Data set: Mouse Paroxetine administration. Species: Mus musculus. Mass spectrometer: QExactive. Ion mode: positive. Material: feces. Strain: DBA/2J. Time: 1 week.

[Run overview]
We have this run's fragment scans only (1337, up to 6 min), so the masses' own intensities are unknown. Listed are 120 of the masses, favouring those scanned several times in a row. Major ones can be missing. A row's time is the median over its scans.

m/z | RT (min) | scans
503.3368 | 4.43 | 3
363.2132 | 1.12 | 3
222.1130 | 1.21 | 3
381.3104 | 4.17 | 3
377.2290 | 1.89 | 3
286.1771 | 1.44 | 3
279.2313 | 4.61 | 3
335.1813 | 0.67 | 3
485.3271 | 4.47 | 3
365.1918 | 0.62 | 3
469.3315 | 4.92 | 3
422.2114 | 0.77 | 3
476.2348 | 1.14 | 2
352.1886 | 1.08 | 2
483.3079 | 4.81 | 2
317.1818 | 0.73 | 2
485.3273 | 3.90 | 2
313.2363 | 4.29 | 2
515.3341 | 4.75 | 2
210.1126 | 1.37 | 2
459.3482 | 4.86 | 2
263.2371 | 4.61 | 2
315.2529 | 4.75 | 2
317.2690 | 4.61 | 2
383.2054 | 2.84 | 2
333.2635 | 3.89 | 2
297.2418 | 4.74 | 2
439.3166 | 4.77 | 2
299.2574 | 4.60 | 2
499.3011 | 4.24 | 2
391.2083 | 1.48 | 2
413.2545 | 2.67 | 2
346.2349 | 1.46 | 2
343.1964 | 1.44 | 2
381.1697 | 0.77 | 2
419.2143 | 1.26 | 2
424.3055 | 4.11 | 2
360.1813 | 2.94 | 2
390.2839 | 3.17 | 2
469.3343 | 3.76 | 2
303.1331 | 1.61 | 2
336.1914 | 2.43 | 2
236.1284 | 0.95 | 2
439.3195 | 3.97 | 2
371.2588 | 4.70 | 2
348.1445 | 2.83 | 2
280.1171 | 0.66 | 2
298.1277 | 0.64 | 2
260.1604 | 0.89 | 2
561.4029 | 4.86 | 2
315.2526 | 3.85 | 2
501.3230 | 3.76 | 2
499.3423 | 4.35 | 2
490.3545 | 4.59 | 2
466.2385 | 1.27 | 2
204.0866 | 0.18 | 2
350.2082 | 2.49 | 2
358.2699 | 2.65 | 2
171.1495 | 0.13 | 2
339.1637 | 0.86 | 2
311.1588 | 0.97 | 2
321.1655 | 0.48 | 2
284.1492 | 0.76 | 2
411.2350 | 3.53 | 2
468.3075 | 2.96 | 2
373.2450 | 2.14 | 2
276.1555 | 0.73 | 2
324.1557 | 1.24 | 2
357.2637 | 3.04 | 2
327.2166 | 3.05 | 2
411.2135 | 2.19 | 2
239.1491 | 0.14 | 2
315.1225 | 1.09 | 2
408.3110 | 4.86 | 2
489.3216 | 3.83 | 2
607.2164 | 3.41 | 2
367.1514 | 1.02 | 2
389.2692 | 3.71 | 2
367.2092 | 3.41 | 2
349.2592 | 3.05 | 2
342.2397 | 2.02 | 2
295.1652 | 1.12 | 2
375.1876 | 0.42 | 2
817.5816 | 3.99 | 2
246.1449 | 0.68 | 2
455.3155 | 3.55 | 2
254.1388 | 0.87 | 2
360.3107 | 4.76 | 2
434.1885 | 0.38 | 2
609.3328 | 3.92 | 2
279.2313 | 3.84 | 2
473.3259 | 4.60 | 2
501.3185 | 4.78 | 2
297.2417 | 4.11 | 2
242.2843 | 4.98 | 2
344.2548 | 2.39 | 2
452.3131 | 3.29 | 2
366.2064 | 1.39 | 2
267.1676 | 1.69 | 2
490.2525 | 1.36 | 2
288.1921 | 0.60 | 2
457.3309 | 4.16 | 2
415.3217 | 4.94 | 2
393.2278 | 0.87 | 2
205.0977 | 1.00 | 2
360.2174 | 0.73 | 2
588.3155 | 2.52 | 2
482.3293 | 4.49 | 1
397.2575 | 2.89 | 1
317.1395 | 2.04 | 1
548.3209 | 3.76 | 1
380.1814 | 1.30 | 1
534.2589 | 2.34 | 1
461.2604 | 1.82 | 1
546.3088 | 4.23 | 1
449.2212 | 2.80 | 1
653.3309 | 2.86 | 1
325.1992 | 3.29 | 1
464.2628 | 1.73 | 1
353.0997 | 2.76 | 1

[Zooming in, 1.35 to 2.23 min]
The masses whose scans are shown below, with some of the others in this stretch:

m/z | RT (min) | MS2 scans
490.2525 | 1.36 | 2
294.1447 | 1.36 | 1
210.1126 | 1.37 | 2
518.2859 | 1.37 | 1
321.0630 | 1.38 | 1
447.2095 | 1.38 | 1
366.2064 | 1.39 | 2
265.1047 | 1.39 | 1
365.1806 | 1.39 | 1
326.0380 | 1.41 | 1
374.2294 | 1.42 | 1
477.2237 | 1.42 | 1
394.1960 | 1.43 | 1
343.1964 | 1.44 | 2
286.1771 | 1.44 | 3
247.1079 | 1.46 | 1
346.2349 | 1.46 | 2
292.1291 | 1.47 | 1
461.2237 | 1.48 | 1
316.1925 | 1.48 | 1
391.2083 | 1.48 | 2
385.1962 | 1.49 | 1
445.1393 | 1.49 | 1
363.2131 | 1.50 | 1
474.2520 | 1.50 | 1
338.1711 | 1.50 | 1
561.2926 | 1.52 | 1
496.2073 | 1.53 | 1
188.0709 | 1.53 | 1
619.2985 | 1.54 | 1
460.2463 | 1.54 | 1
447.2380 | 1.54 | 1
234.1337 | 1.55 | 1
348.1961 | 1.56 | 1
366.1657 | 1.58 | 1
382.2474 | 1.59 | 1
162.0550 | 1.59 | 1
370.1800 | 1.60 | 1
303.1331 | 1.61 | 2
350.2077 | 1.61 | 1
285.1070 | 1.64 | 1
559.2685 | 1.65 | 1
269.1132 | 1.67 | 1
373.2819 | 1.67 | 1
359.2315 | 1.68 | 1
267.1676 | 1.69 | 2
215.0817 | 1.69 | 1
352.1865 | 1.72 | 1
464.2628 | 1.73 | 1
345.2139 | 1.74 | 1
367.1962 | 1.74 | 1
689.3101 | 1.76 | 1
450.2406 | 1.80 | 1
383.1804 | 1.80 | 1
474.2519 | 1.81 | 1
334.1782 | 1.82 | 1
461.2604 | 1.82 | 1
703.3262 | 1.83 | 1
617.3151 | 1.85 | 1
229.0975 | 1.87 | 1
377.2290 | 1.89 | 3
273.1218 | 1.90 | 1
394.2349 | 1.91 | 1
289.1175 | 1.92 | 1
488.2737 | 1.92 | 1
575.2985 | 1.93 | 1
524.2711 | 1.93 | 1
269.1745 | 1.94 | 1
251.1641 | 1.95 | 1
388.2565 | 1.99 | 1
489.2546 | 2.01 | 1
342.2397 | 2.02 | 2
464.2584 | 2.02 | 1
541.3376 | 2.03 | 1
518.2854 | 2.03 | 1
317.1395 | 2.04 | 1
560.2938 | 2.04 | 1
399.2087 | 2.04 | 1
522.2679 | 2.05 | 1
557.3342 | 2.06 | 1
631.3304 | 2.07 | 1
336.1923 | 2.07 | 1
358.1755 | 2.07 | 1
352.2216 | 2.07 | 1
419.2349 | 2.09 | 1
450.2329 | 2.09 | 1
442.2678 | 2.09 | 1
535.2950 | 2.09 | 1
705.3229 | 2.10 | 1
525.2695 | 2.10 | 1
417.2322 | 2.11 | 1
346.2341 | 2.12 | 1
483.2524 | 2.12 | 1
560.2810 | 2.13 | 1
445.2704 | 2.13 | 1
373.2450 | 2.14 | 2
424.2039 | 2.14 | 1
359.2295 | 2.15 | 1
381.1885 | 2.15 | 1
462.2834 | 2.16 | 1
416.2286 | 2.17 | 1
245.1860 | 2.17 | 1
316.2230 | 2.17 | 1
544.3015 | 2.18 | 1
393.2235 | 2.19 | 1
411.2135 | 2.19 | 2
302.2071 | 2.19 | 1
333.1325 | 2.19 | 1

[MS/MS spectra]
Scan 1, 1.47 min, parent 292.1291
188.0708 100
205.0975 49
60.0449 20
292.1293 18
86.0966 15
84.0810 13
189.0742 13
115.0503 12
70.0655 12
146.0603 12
[M+H]+ of C14H17N3O4; probably NC(CO)C(=O)NC(Cc1c[nH]c2ccccc12)C(=O)O or a near isomer. Estimated probability 0.73. Likely class: Carboxylic acids and derivatives.
Peaks:
- 60.0449 C2H6NO+
- 70.0655 C4H8N+
- 84.0810 C5H10N+
- 86.0966 C5H12N+
- 115.0503 C4H7N2O2+ (C10H11NO2 lost)
- 146.0603 C9H8NO+ (C5H10N2O3 lost)
- 188.0708 C11H10NO2+ (C3H8N2O2 lost)
- 205.0975 C11H13N2O2+ (C3H5NO2 lost)
- 292.1293 precursor

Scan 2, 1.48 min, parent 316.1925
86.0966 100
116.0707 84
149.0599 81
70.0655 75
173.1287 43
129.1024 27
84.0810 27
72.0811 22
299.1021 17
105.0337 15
Low-mass fragments fit 116.0707 C5H10NO2+, 86.0966 C5H12N+, 84.0810 C5H10N+, 72.0811 C4H10N+, 70.0655 C4H8N+. Possible markers: 86.0966 (leucine or isoleucine immonium), 84.0810 (lysine or pipecolate immonium), 70.0655 (proline immonium). Ranked ion formulas (unconfirmed): C16H30NO3S+, score 0.14; C19H26NO3+, score 0.10.

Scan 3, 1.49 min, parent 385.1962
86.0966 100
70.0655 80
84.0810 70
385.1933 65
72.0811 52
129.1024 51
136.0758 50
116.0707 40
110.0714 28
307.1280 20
Ion formula probably C16H30N2NaO7+. Another ion of the same compound would help confirm this. Estimated probability 0.60.
Peaks:
- 70.0655 C4H8N+
- 72.0811 C4H10N+
- 84.0810 C5H10N+
- 86.0966 C5H12N+
- 116.0707 C5H10NO2+
- 136.0758 C8H10NO+
- 385.1933 precursor

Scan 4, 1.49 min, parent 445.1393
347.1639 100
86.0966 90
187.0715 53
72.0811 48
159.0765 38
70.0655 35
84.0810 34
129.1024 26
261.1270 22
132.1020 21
Ion formula probably C15H30N2O9PS+. Estimated probability 0.71.
Peaks:
- 70.0655 C4H8N+
- 72.0811 C4H10N+
- 84.0810 C5H10N+
- 86.0966 C5H12N+
- 132.1020 C6H14NO2+
- 159.0765 C6H11N2O3+
- 347.1639 C15H27N2O5S+ (H3PO4 lost)

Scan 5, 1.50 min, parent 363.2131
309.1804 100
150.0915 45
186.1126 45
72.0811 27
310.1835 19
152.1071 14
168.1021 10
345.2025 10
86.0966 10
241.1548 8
C16H31N2O7+; most likely C16H30N2O7 as [M+H]+. No structure assigned. Estimated probability 0.74.
Peaks:
- 72.0811 C4H10N+
- 86.0966 C5H12N+
- 150.0915 C9H12NO+
- 152.1071 C9H14NO+
- 168.1021 C9H14NO2+ (C7H17NO5 lost)
- 186.1126 C9H16NO3+ (C7H15NO4 lost)
- 241.1548 C12H21N2O3+ (C4H10O4 lost)
- 309.1804 C16H25N2O4+ (3 H2O lost)
- 345.2025 C16H29N2O6+ (H2O lost)

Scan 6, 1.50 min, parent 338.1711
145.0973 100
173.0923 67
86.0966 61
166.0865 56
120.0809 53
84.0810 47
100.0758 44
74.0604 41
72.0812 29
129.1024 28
Tentatively Thr-Ala-Phe, CC(NC(=O)C(N)C(C)O)C(=O)NC(Cc1ccccc1)C(=O)O or a related isomer (C16H23N3O5, [M+H]+). Estimated probability 0.52.
Structure candidates for C16H23N3O5 [M+H]+, most likely first:
- Thr-Ala-Phe, CC(NC(=O)C(N)C(C)O)C(=O)NC(Cc1ccccc1)C(=O)O 0.27
- Ala-Thr-Phe, CC(N)C(=O)NC(C(=O)NC(Cc1ccccc1)C(=O)O)C(C)O 0.05
- something else 0.68
Peaks:
- 72.0812 C4H10N+
- 74.0604 C3H8NO+
- 84.0810 C5H10N+
- 86.0966 C5H12N+
- 100.0758 C5H10NO+
- 145.0973 C6H13N2O2+ (C10H11NO3 lost)
- 166.0865 C9H12NO2+ (C7H12N2O3 lost)
- 173.0923 C7H13N2O3+ (C9H11NO2 lost)

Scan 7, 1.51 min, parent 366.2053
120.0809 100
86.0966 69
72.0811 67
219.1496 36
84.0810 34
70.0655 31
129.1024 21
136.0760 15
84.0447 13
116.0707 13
Tentatively Val-Phe-Thr, CC(C)C(N)C(=O)NC(Cc1ccccc1)C(=O)NC(C(=O)O)C(C)O or a related isomer (C18H27N3O5, [M+H]+). Estimated probability 0.69. Likely class: Polypeptides.
Peaks:
- 70.0655 C4H8N+
- 72.0811 C4H10N+
- 84.0447 C4H6NO+
- 84.0810 C5H10N+
- 86.0966 C5H12N+
- 116.0707 C5H10NO2+
- 136.0760 C8H10NO+
- 219.1496 C13H19N2O+ (C5H9NO4 lost)

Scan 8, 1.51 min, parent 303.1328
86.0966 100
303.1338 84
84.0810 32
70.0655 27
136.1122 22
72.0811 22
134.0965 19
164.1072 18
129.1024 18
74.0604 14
Ion formula probably C14H20N2NaO4+. Another ion of the same compound would help confirm this. Estimated probability 0.60.
Peaks:
- 70.0655 C4H8N+
- 72.0811 C4H10N+
- 74.0604 C3H8NO+
- 84.0810 C5H10N+
- 86.0966 C5H12N+
- 134.0965 C9H12N+ (C5H8NNaO4 lost)
- 136.1122 C9H14N+ (C5H6NNaO4 lost)
- 164.1072 C10H14NO+ (C4H6NNaO3 lost)
- 303.1338 precursor

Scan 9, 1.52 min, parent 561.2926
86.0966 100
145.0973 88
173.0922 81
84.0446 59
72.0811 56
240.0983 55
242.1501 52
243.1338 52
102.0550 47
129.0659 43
Low-mass fragments fit 102.0550 C4H8NO2+, 86.0966 C5H12N+, 84.0446 C4H6NO+, 72.0811 C4H10N+. Possible markers: 86.0966 (leucine or isoleucine immonium), 84.0446 (glutamate or glutamine fragment).

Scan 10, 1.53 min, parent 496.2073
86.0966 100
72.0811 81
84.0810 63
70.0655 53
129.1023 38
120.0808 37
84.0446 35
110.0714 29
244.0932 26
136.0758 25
Low-mass fragments fit 86.0966 C5H12N+, 84.0810 C5H10N+, 84.0446 C4H6NO+, 72.0811 C4H10N+, 70.0655 C4H8N+. Possible markers: 86.0966 (leucine or isoleucine immonium), 84.0810 (lysine or pipecolate immonium), 84.0446 (glutamate or glutamine fragment).

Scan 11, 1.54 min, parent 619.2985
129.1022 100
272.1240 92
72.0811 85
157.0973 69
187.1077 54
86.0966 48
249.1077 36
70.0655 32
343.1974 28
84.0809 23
Low-mass fragments fit 86.0966 C5H12N+, 84.0809 C5H10N+, 72.0811 C4H10N+, 70.0655 C4H8N+. Possible markers: 86.0966 (leucine or isoleucine immonium), 84.0809 (lysine or pipecolate immonium), 70.0655 (proline immonium).

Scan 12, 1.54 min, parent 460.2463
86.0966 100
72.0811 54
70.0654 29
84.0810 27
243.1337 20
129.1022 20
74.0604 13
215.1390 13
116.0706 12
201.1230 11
Low-mass fragments fit 116.0706 C5H10NO2+, 86.0966 C5H12N+, 84.0810 C5H10N+, 74.0604 C3H8NO+, 72.0811 C4H10N+, 70.0654 C4H8N+. Possible markers: 86.0966 (leucine or isoleucine immonium), 84.0810 (lysine or pipecolate immonium), 70.0654 (proline immonium). Ranked ion formulas (unconfirmed): C21H38N3O6S+, score 0.10.

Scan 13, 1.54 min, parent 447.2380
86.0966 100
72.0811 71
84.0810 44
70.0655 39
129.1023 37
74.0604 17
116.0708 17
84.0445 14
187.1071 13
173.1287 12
Low-mass fragments fit 116.0708 C5H10NO2+, 86.0966 C5H12N+, 84.0810 C5H10N+, 84.0445 C4H6NO+, 74.0604 C3H8NO+, 72.0811 C4H10N+, 70.0655 C4H8N+. Possible markers: 86.0966 (leucine or isoleucine immonium), 84.0810 (lysine or pipecolate immonium), 70.0655 (proline immonium). Ranked ion formulas (unconfirmed): C26H31N4O3+, score 0.09.

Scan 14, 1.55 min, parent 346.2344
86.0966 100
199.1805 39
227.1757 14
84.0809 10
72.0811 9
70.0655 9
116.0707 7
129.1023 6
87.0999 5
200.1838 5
Tentatively Leu-Leu-Thr, CC(C)CC(N)C(=O)NC(CC(C)C)C(=O)NC(C(=O)O)C(C)O or a related isomer (C16H31N3O5, [M+H]+). Estimated probability 0.51. Likely class: Polypeptides.
Peaks:
- 70.0655 C4H8N+
- 72.0811 C4H10N+
- 84.0809 C5H10N+
- 86.0966 C5H12N+
- 116.0707 C5H10NO2+
- 199.1805 C11H23N2O+ (C5H9NO4 lost)
- 227.1757 C12H23N2O2+ (C4H9NO3 lost)

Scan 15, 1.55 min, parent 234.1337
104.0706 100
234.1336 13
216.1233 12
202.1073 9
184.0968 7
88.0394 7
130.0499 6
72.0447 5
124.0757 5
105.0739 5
Tentatively Methyl pantothenate, COC(=O)CCNC(=O)C(O)C(C)(C)CO (C10H19NO5, [M+H]+). Estimated probability 0.65. Likely class: Carboxylic acids and derivatives.
Structure candidates for C10H19NO5 [M+H]+, most likely first:
- Methyl pantothenate, COC(=O)CCNC(=O)C(O)C(C)(C)CO 0.65
- something else 0.35
Peaks:
- 72.0447 C3H6NO+ (C7H14O4 lost)
- 88.0394 C3H6NO2+ (C7H14O3 lost)
- 104.0706 C4H10NO2+ (C6H10O3 lost)
- 124.0757 C7H10NO+
- 130.0499 C5H8NO3+ (C5H12O2 lost)
- 184.0968 C9H14NO3+
- 202.1073 C9H16NO4+ (CH4O lost)
- 216.1233 C10H18NO4+ (H2O lost)
- 234.1336 precursor

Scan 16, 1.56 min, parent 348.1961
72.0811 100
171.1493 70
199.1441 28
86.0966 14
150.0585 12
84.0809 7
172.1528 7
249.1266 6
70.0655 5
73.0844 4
Tentatively Val-Val-Met, CSCCC(NC(=O)C(NC(=O)C(N)C(C)C)C(C)C)C(=O)O or a related isomer (C15H29N3O4S, [M+H]+). Estimated probability 0.55.
Peaks:
- 70.0655 C4H8N+
- 72.0811 C4H10N+
- 84.0809 C5H10N+
- 86.0966 C5H12N+
- 150.0585 C5H12NO2S+ (C10H18N2O2 lost)
- 171.1493 C9H19N2O+ (C6H11NO3S lost)
- 199.1441 C10H19N2O2+ (C5H11NO2S lost)
- 249.1266 C10H21N2O3S+ (C5H9NO lost)

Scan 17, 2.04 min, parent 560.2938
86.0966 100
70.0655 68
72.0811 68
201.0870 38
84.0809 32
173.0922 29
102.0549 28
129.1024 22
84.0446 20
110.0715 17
Low-mass fragments fit 102.0549 C4H8NO2+, 86.0966 C5H12N+, 84.0809 C5H10N+, 84.0446 C4H6NO+, 72.0811 C4H10N+, 70.0655 C4H8N+. Possible markers: 86.0966 (leucine or isoleucine immonium), 84.0809 (lysine or pipecolate immonium), 84.0446 (glutamate or glutamine fragment).

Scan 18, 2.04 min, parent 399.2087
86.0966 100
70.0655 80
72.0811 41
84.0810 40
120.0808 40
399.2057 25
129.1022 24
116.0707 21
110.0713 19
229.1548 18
C17H32N2NaO7+; most likely C17H32N2O7 as [M+Na]+. No structure assigned. Another ion of the same compound would help confirm this. Estimated probability 0.82.
Peaks:
- 70.0655 C4H8N+
- 72.0811 C4H10N+
- 84.0810 C5H10N+
- 86.0966 C5H12N+
- 116.0707 C5H10NO2+

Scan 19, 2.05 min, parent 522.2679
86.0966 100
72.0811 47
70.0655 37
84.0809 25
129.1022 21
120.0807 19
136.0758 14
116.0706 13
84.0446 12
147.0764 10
Low-mass fragments fit 116.0706 C5H10NO2+, 86.0966 C5H12N+, 84.0809 C5H10N+, 84.0446 C4H6NO+, 72.0811 C4H10N+, 70.0655 C4H8N+. Possible markers: 86.0966 (leucine or isoleucine immonium), 84.0809 (lysine or pipecolate immonium), 70.0655 (proline immonium).

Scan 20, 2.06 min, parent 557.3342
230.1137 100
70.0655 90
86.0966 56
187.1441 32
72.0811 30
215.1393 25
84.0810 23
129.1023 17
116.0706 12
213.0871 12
Ion formula probably C30H45N4O6+. A better scan would help confirm this. Estimated probability 0.68.
Structure candidates for C15H22N2O3 [2M+H]+, most likely first:
- H-Leu-Phe-OH, CC(C)CC(N)C(=O)NC(Cc1ccccc1)C(=O)O 0.22
- H-Phe-Leu-OH, CC(C)CC(NC(=O)C(N)Cc1ccccc1)C(=O)O 0.08
- H-Ile-Phe, CCC(C)C(N)C(=O)NC(Cc1ccccc1)C(=O)O 0.05
- Phenylalanylisoleucine, CCC(C)C(NC(=O)C(N)Cc1ccccc1)C(=O)O 0.04
- something else 0.61
Peaks:
- 70.0655 C4H8N+
- 72.0811 C4H10N+
- 84.0810 C5H10N+
- 86.0966 C5H12N+
- 116.0706 C5H10NO2+
- 187.1441 C9H19N2O2+
- 213.0871 C9H13N2O4+
- 215.1393 C10H19N2O3+
- 230.1137 C9H16N3O4+

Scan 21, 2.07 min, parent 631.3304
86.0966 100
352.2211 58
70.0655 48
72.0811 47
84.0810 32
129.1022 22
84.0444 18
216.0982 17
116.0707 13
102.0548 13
Low-mass fragments fit 116.0707 C5H10NO2+, 102.0548 C4H8NO2+, 86.0966 C5H12N+, 84.0810 C5H10N+, 84.0444 C4H6NO+, 72.0811 C4H10N+, 70.0655 C4H8N+. Possible markers: 86.0966 (leucine or isoleucine immonium), 84.0810 (lysine or pipecolate immonium), 84.0444 (glutamate or glutamine fragment).

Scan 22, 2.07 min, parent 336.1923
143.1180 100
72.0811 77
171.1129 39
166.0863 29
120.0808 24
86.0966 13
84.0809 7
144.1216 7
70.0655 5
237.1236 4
Tentatively Ala-Val-Phe, CC(N)C(=O)NC(C(=O)NC(Cc1ccccc1)C(=O)O)C(C)C or a related isomer (C17H25N3O4, [M+H]+). Estimated probability 0.53. Likely class: Polypeptides.
Structure candidates for C17H25N3O4 [M+H]+, most likely first:
- Ala-Val-Phe, CC(N)C(=O)NC(C(=O)NC(Cc1ccccc1)C(=O)O)C(C)C 0.25
- Val-Ala-Phe, CC(NC(=O)C(N)C(C)C)C(=O)NC(Cc1ccccc1)C(=O)O 0.07
- something else 0.68
Peaks:
- 70.0655 C4H8N+
- 72.0811 C4H10N+
- 84.0809 C5H10N+
- 86.0966 C5H12N+
- 143.1180 C7H15N2O+ (C10H11NO3 lost)
- 166.0863 C9H12NO2+ (C8H14N2O2 lost)
- 171.1129 C8H15N2O2+ (C9H11NO2 lost)

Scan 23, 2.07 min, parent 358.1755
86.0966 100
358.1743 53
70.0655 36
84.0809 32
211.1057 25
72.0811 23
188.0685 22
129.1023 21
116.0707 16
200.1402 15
Appears at about the same time as scan 22, and the two masses fit one molecule, C17H25N3O4, as [M+H]+ there and [M+Na]+ here. So this ion is probably C17H25N3NaO4+.
Peaks:
- 70.0655 C4H8N+
- 72.0811 C4H10N+
- 84.0809 C5H10N+
- 86.0966 C5H12N+
- 116.0707 C5H10NO2+
- 188.0685 C9H11NNaO2+ (C8H14N2O2 lost)
- 211.1057 C8H16N2NaO3+ (C9H9NO lost)
- 358.1743 precursor

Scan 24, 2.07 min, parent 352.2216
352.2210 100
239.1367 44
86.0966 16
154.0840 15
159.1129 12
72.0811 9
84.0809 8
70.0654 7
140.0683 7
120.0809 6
C16H31N3NaO4+; most likely C16H31N3O4 as [M+Na]+. No structure assigned. Estimated probability 0.74.
Structure candidates for C16H31N3O4 [M+Na]+, most likely first:
- Val-Val-Ile, CCC(C)C(NC(=O)C(NC(=O)C(N)C(C)C)C(C)C)C(=O)O 0.10
- Val-Val-Leu, CC(C)CC(NC(=O)C(NC(=O)C(N)C(C)C)C(C)C)C(=O)O 0.03
- something else 0.87
Peaks:
- 70.0654 C4H8N+
- 72.0811 C4H10N+
- 84.0809 C5H10N+
- 86.0966 C5H12N+
- 140.0683 C5H11NNaO2+
- 154.0840 C6H13NNaO2+ (C10H18N2O2 lost)
- 159.1129 C7H15N2O2+ (C9H16NNaO2 lost)
- 239.1367 C10H20N2NaO3+ (C6H11NO lost)
- 352.2210 precursor

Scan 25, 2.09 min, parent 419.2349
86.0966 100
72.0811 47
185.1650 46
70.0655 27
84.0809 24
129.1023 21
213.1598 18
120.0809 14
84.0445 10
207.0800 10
Low-mass fragments fit 86.0966 C5H12N+, 84.0809 C5H10N+, 84.0445 C4H6NO+, 72.0811 C4H10N+, 70.0655 C4H8N+. Possible markers: 86.0966 (leucine or isoleucine immonium), 84.0809 (lysine or pipecolate immonium), 70.0655 (proline immonium). Ranked ion formulas (unconfirmed): C23H35N2O3S+, score 0.08.

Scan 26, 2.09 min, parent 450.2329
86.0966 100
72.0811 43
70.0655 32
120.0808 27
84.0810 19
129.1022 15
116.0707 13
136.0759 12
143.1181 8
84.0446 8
Ion formula probably C21H32N5O6+. A better scan would help confirm this. Estimated probability 0.89.
Peaks:
- 70.0655 C4H8N+
- 72.0811 C4H10N+
- 84.0446 C4H6NO+
- 84.0810 C5H10N+
- 86.0966 C5H12N+
- 116.0707 C5H10NO2+
- 136.0759 C8H10NO+
- 143.1181 C7H15N2O+

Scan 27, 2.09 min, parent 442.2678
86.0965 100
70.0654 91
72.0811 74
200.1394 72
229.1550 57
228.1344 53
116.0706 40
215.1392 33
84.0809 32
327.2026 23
C20H36N5O6+; most likely C20H35N5O6 as [M+H]+. No structure assigned. Estimated probability 0.89. Likely class: Carboxylic acids and derivatives.
Structure candidates for C20H35N5O6 [M+H]+, most likely first:
- CCC(C)C(NC(=O)C(N)CC(N)=O)C(=O)NC(C(=O)N1CCCC1C(=O)O)C(C)C (in silico) 0.10
- CC(C)CC(NC(=O)C(N)CC(N)=O)C(=O)NC(C(=O)N1CCCC1C(=O)O)C(C)C (in silico) 0.03
- something else 0.87
Peaks:
- 70.0654 C4H8N+
- 72.0811 C4H10N+
- 84.0809 C5H10N+
- 86.0965 C5H12N+
- 116.0706 C5H10NO2+
- 200.1394 C9H18N3O2+
- 215.1392 C10H19N2O3+
- 228.1344 C10H18N3O3+
- 229.1550 C11H21N2O3+
- 327.2026 C15H27N4O4+ (C5H9NO2 lost)

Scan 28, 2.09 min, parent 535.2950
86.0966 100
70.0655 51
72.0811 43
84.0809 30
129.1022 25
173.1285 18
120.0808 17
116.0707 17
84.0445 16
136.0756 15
Low-mass fragments fit 116.0707 C5H10NO2+, 86.0966 C5H12N+, 84.0809 C5H10N+, 84.0445 C4H6NO+, 72.0811 C4H10N+, 70.0655 C4H8N+. Possible markers: 86.0966 (leucine or isoleucine immonium), 84.0809 (lysine or pipecolate immonium), 84.0445 (glutamate or glutamine fragment).

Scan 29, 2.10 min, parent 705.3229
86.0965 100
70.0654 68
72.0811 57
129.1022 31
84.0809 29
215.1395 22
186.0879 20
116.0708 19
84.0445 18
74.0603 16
Low-mass fragments fit 116.0708 C5H10NO2+, 86.0965 C5H12N+, 84.0809 C5H10N+, 84.0445 C4H6NO+, 74.0603 C3H8NO+, 72.0811 C4H10N+, 70.0654 C4H8N+. Possible markers: 86.0965 (leucine or isoleucine immonium), 84.0809 (lysine or pipecolate immonium), 84.0445 (glutamate or glutamine fragment).

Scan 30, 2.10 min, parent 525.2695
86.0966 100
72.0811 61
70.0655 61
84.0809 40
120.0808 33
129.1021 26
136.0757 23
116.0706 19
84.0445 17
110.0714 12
Low-mass fragments fit 116.0706 C5H10NO2+, 86.0966 C5H12N+, 84.0809 C5H10N+, 84.0445 C4H6NO+, 72.0811 C4H10N+, 70.0655 C4H8N+. Possible markers: 86.0966 (leucine or isoleucine immonium), 84.0809 (lysine or pipecolate immonium), 84.0445 (glutamate or glutamine fragment).

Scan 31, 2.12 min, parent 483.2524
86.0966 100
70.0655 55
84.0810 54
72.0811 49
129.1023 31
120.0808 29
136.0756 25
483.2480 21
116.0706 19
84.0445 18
Low-mass fragments fit 116.0706 C5H10NO2+, 86.0966 C5H12N+, 84.0810 C5H10N+, 84.0445 C4H6NO+, 72.0811 C4H10N+, 70.0655 C4H8N+. Possible markers: 86.0966 (leucine or isoleucine immonium), 84.0810 (lysine or pipecolate immonium), 84.0445 (glutamate or glutamine fragment). Ranked ion formulas (unconfirmed): C24H39N2O6S+, score 0.10.

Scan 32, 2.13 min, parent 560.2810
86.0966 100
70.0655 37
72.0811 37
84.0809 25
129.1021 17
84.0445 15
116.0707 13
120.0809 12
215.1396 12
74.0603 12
Ion formula probably C26H38N7O7+. Another ion of the same compound would help confirm this. Estimated probability 0.56.
Peaks:
- 70.0655 C4H8N+
- 72.0811 C4H10N+
- 74.0603 C3H8NO+
- 84.0445 C4H6NO+
- 84.0809 C5H10N+
- 86.0966 C5H12N+
- 116.0707 C5H10NO2+
- 215.1396 C10H19N2O3+

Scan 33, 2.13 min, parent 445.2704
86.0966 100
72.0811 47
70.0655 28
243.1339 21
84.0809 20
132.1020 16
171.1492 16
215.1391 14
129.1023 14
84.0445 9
Low-mass fragments fit 86.0966 C5H12N+, 84.0809 C5H10N+, 84.0445 C4H6NO+, 72.0811 C4H10N+, 70.0655 C4H8N+. Possible markers: 86.0966 (leucine or isoleucine immonium), 84.0809 (lysine or pipecolate immonium), 70.0655 (proline immonium). Ranked ion formulas (unconfirmed): C25H37N2O5+, score 0.18.

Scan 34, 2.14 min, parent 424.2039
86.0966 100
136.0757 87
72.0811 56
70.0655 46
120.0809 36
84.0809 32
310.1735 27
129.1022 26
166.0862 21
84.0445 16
Tentatively Tyr-Ile-Glu, CCC(C)C(NC(=O)C(N)Cc1ccc(O)cc1)C(=O)NC(CCC(=O)O)C(=O)O or a related isomer (C20H29N3O7, [M+H]+). Estimated probability 0.51.
Peaks:
- 70.0655 C4H8N+
- 72.0811 C4H10N+
- 84.0445 C4H6NO+
- 84.0809 C5H10N+
- 86.0966 C5H12N+
- 136.0757 C8H10NO+
- 166.0862 C9H12NO2+

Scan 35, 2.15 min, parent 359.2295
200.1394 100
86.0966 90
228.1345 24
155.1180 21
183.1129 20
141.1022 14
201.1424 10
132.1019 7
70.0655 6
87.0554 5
Tentatively Asn-Leu-Ile, CCC(C)C(NC(=O)C(CC(C)C)NC(=O)C(N)CC(N)=O)C(=O)O or a related isomer (C16H30N4O5, [M+H]+). Estimated probability 0.52. Likely class: Polypeptides.
Peaks:
- 70.0655 C4H8N+
- 86.0966 C5H12N+
- 87.0554 C3H7N2O+
- 132.1019 C6H14NO2+
- 141.1022 C7H13N2O+
- 155.1180 C8H15N2O+
- 183.1129 C9H15N2O2+ (C7H16N2O3 lost)
- 200.1394 C9H18N3O2+ (C7H13NO3 lost)
- 228.1345 C10H18N3O3+ (C6H13NO2 lost)

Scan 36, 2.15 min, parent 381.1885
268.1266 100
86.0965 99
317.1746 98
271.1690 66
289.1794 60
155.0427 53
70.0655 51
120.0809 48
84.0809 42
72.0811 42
Losses from the precursor: CH2O2 + H2O to 317.1746. Low-mass fragments fit 86.0965 C5H12N+, 84.0809 C5H10N+, 72.0811 C4H10N+, 70.0655 C4H8N+. Possible markers: 86.0965 (leucine or isoleucine immonium), 84.0809 (lysine or pipecolate immonium), 70.0655 (proline immonium).

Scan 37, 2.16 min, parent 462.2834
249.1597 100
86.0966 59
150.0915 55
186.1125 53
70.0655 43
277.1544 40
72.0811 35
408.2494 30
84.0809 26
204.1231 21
Low-mass fragments fit 86.0966 C5H12N+, 84.0809 C5H10N+, 72.0811 C4H10N+, 70.0655 C4H8N+. Possible markers: 86.0966 (leucine or isoleucine immonium), 84.0809 (lysine or pipecolate immonium), 70.0655 (proline immonium).

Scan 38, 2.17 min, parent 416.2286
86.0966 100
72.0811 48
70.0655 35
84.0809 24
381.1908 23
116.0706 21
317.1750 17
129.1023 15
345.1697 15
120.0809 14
C21H30N5O4+; most likely C21H29N5O4 as [M+H]+. No structure assigned. A better scan would help confirm this. Estimated probability 0.82.
Peaks:
- 70.0655 C4H8N+
- 72.0811 C4H10N+
- 84.0809 C5H10N+
- 86.0966 C5H12N+
- 116.0706 C5H10NO2+
- 345.1697 C21H21N4O+
- 381.1908 C21H25N4O3+ (H2O + NH3 lost)

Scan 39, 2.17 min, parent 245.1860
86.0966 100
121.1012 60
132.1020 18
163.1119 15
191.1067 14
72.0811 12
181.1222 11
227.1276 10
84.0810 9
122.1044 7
Tentatively Leucylleucine, CC(C)CC(N)C(=O)NC(CC(C)C)C(=O)O or a related isomer (C12H24N2O3, [M+H]+). Estimated probability 0.60. Likely class: Carboxylic acids and derivatives.
Structure candidates for C12H24N2O3 [M+H]+, most likely first:
- Leucylleucine, CC(C)CC(N)C(=O)NC(CC(C)C)C(=O)O 0.05
- Isoleucylisoleucine, CCC(C)C(N)C(=O)NC(C(=O)O)C(C)CC 0.05
- H-Leu-Ile-OH, CCC(C)C(NC(=O)C(N)CC(C)C)C(=O)O 0.03
- something else 0.87
Peaks:
- 72.0811 C4H10N+ (C8H15NO3 lost)
- 84.0810 C5H10N+ (C7H15NO3 lost)
- 86.0966 C5H12N+ (C7H13NO3 lost)
- 121.1012 C9H13+
- 132.1020 C6H14NO2+ (C6H11NO lost)
- 163.1119 C11H15O+
- 181.1222 C11H17O2+

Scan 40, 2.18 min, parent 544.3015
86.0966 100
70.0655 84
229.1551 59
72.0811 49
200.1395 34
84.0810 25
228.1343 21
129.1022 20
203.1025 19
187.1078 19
Ion formula probably C24H42N5O9+. A better scan would help confirm this. Estimated probability 0.65.
Peaks:
- 70.0655 C4H8N+
- 72.0811 C4H10N+
- 84.0810 C5H10N+
- 86.0966 C5H12N+
- 187.1078 C8H15N2O3+
- 200.1395 C9H18N3O2+
- 203.1025 C8H15N2O4+
- 228.1343 C10H18N3O3+
- 229.1551 C11H21N2O3+

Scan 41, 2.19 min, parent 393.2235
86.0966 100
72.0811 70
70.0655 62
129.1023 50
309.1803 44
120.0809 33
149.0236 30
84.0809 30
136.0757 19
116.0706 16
Ranked ion formulas (unconfirmed): C17H33N2O8+, score 0.55. Top candidate: [M+H]+ of C17H32N2O8. Assuming C17H33N2O8+: peaks explained: 309.1803 C16H25N2O4+, 149.0236 C8H5O3+, 136.0757 C8H10NO+, 116.0706 C5H10NO2+, 86.0966 C5H12N+, 84.0809 C5H10N+, 72.0811 C4H10N+, 70.0655 C4H8N+.

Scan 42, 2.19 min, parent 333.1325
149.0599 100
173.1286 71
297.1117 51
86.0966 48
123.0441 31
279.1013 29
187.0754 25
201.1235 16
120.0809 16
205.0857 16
Losses from the precursor: 2 H2O to 297.1117, 3 H2O to 279.1013, C6H10O4 to 187.0754. Low-mass fragments fit 86.0966 C5H12N+. Possible markers: 86.0966 (leucine or isoleucine immonium).

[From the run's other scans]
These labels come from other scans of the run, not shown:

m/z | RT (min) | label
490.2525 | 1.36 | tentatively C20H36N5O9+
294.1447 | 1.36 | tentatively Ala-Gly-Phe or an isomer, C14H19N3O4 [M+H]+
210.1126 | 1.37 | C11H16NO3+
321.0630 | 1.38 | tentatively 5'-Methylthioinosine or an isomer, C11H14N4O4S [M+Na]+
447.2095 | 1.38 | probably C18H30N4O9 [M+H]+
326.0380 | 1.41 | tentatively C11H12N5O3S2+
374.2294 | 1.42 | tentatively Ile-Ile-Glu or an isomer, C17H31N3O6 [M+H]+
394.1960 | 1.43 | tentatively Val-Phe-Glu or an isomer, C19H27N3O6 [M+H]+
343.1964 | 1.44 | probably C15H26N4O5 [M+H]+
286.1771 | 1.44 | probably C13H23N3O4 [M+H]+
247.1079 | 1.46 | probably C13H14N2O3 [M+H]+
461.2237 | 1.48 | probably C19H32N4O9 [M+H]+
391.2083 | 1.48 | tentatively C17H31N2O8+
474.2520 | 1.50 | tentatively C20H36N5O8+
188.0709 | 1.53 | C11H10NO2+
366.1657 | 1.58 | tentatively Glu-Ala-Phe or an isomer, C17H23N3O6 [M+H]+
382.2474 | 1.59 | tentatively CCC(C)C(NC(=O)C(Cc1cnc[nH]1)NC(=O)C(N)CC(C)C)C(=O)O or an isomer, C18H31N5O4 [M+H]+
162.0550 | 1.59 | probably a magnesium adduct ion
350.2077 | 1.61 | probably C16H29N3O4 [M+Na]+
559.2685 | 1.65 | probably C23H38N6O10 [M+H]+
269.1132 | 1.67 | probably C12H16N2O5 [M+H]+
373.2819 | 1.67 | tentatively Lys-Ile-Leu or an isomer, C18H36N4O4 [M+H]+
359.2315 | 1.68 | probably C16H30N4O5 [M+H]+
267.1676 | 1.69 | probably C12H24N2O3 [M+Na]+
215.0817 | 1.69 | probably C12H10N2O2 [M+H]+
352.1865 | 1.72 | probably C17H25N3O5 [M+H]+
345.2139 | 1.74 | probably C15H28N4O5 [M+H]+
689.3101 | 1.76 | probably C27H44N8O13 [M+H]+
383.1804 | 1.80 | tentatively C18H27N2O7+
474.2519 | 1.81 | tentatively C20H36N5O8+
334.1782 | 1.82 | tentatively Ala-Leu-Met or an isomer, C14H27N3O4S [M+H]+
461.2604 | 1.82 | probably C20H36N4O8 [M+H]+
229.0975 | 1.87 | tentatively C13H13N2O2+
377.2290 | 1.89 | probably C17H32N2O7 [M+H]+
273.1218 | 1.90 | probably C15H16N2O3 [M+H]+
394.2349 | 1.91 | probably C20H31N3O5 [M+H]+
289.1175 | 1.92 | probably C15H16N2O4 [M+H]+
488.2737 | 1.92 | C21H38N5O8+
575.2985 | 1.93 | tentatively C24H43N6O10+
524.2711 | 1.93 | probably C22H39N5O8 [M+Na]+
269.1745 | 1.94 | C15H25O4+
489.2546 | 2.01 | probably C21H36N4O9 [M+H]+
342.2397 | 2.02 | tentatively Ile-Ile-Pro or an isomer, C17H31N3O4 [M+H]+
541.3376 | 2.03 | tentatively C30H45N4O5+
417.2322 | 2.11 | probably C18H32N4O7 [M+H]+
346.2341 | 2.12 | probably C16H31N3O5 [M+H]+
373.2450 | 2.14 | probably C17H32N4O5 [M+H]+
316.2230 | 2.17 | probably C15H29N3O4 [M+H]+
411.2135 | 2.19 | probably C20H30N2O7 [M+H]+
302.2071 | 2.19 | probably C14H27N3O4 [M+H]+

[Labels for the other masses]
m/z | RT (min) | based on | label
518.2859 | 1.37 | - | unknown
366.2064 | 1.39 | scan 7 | tentatively Val-Phe-Thr or an isomer, C18H27N3O5 [M+H]+
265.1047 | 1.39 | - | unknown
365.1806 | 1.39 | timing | probably [M+Na]+ of the molecule that gives 343.1964 (C15H26N4O5)
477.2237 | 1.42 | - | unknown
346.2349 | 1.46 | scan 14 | tentatively Leu-Leu-Thr or an isomer, C16H31N3O5 [M+H]+
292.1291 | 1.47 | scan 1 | likely NC(CO)C(=O)NC(Cc1c[nH]c2ccccc12)C(=O)O or an isomer, C14H17N3O4 [M+H]+
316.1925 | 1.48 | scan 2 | unknown
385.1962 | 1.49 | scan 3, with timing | probably [M+Na]+ of the molecule that gives 363.2131 (C16H30N2O7)
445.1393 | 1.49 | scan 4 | tentatively C15H30N2O9PS+
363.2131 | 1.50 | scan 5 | probably C16H30N2O7 [M+H]+
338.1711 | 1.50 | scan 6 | tentatively Thr-Ala-Phe or an isomer, C16H23N3O5 [M+H]+
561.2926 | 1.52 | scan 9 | unknown
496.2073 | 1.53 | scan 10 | unknown
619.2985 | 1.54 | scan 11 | unknown
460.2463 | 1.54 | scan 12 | unknown
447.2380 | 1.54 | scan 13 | unknown
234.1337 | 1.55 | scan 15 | tentatively Methyl pantothenate, C10H19NO5 [M+H]+
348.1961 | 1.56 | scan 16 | tentatively Val-Val-Met or an isomer, C15H29N3O4S [M+H]+
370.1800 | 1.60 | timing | probably [M+Na]+ of the molecule that gives 348.1961 (tentatively Val-Val-Met or an isomer)
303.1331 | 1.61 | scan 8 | tentatively C14H20N2NaO4+
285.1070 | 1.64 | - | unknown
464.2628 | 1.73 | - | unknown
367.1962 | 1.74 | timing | probably [M+Na]+ of the molecule that gives 345.2139 (C15H28N4O5)
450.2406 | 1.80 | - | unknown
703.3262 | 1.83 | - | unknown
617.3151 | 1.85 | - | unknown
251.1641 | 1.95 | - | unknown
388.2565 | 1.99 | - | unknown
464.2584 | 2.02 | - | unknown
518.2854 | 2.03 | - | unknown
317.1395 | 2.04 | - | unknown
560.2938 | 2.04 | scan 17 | unknown
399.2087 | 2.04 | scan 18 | probably C17H32N2O7 [M+Na]+
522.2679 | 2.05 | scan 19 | unknown
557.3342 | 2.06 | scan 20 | tentatively C30H45N4O6+
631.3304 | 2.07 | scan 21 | unknown
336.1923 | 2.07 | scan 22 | tentatively Ala-Val-Phe or an isomer, C17H25N3O4 [M+H]+
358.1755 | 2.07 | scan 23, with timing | probably [M+Na]+ of the molecule that gives 336.1923 (tentatively Ala-Val-Phe or an isomer)
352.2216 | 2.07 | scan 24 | probably C16H31N3O4 [M+Na]+
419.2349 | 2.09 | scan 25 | unknown
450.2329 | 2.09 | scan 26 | tentatively C21H32N5O6+
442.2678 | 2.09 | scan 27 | probably C20H35N5O6 [M+H]+
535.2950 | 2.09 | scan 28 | unknown
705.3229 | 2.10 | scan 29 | unknown
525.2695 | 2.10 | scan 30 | unknown
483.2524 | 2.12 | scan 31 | unknown
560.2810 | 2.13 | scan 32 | tentatively C26H38N7O7+
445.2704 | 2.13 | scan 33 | unknown
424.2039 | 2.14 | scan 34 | tentatively Tyr-Ile-Glu or an isomer, C20H29N3O7 [M+H]+
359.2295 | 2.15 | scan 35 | tentatively Asn-Leu-Ile or an isomer, C16H30N4O5 [M+H]+
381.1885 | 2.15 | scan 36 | unknown
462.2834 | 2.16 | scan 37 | unknown
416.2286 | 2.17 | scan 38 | probably C21H29N5O4 [M+H]+
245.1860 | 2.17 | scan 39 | tentatively Leucylleucine or an isomer, C12H24N2O3 [M+H]+
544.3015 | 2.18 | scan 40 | tentatively C24H42N5O9+
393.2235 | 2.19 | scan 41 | unknown
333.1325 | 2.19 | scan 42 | unknown

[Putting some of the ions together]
- At 1.44 min, 2 masses probably come from one molecule, C15H26N4O5: 343.1964 [M+H]+ and 365.1806 [M+Na]+.
- At 1.50 min, 2 masses probably come from one molecule, C16H30N2O7: 363.2131 [M+H]+ and 385.1962 [M+Na]+.
- At 1.56 min, 2 masses probably come from one molecule, tentatively Val-Val-Met or an isomer (C15H29N3O4S): 348.1961 [M+H]+ and 370.1800 [M+Na]+.
- At 1.74 min, 2 masses probably come from one molecule, C15H28N4O5: 345.2139 [M+H]+ and 367.1962 [M+Na]+.
- At 2.07 min, 2 masses probably come from one molecule, tentatively Ala-Val-Phe or an isomer (C17H25N3O4): 336.1923 [M+H]+ and 358.1755 [M+Na]+.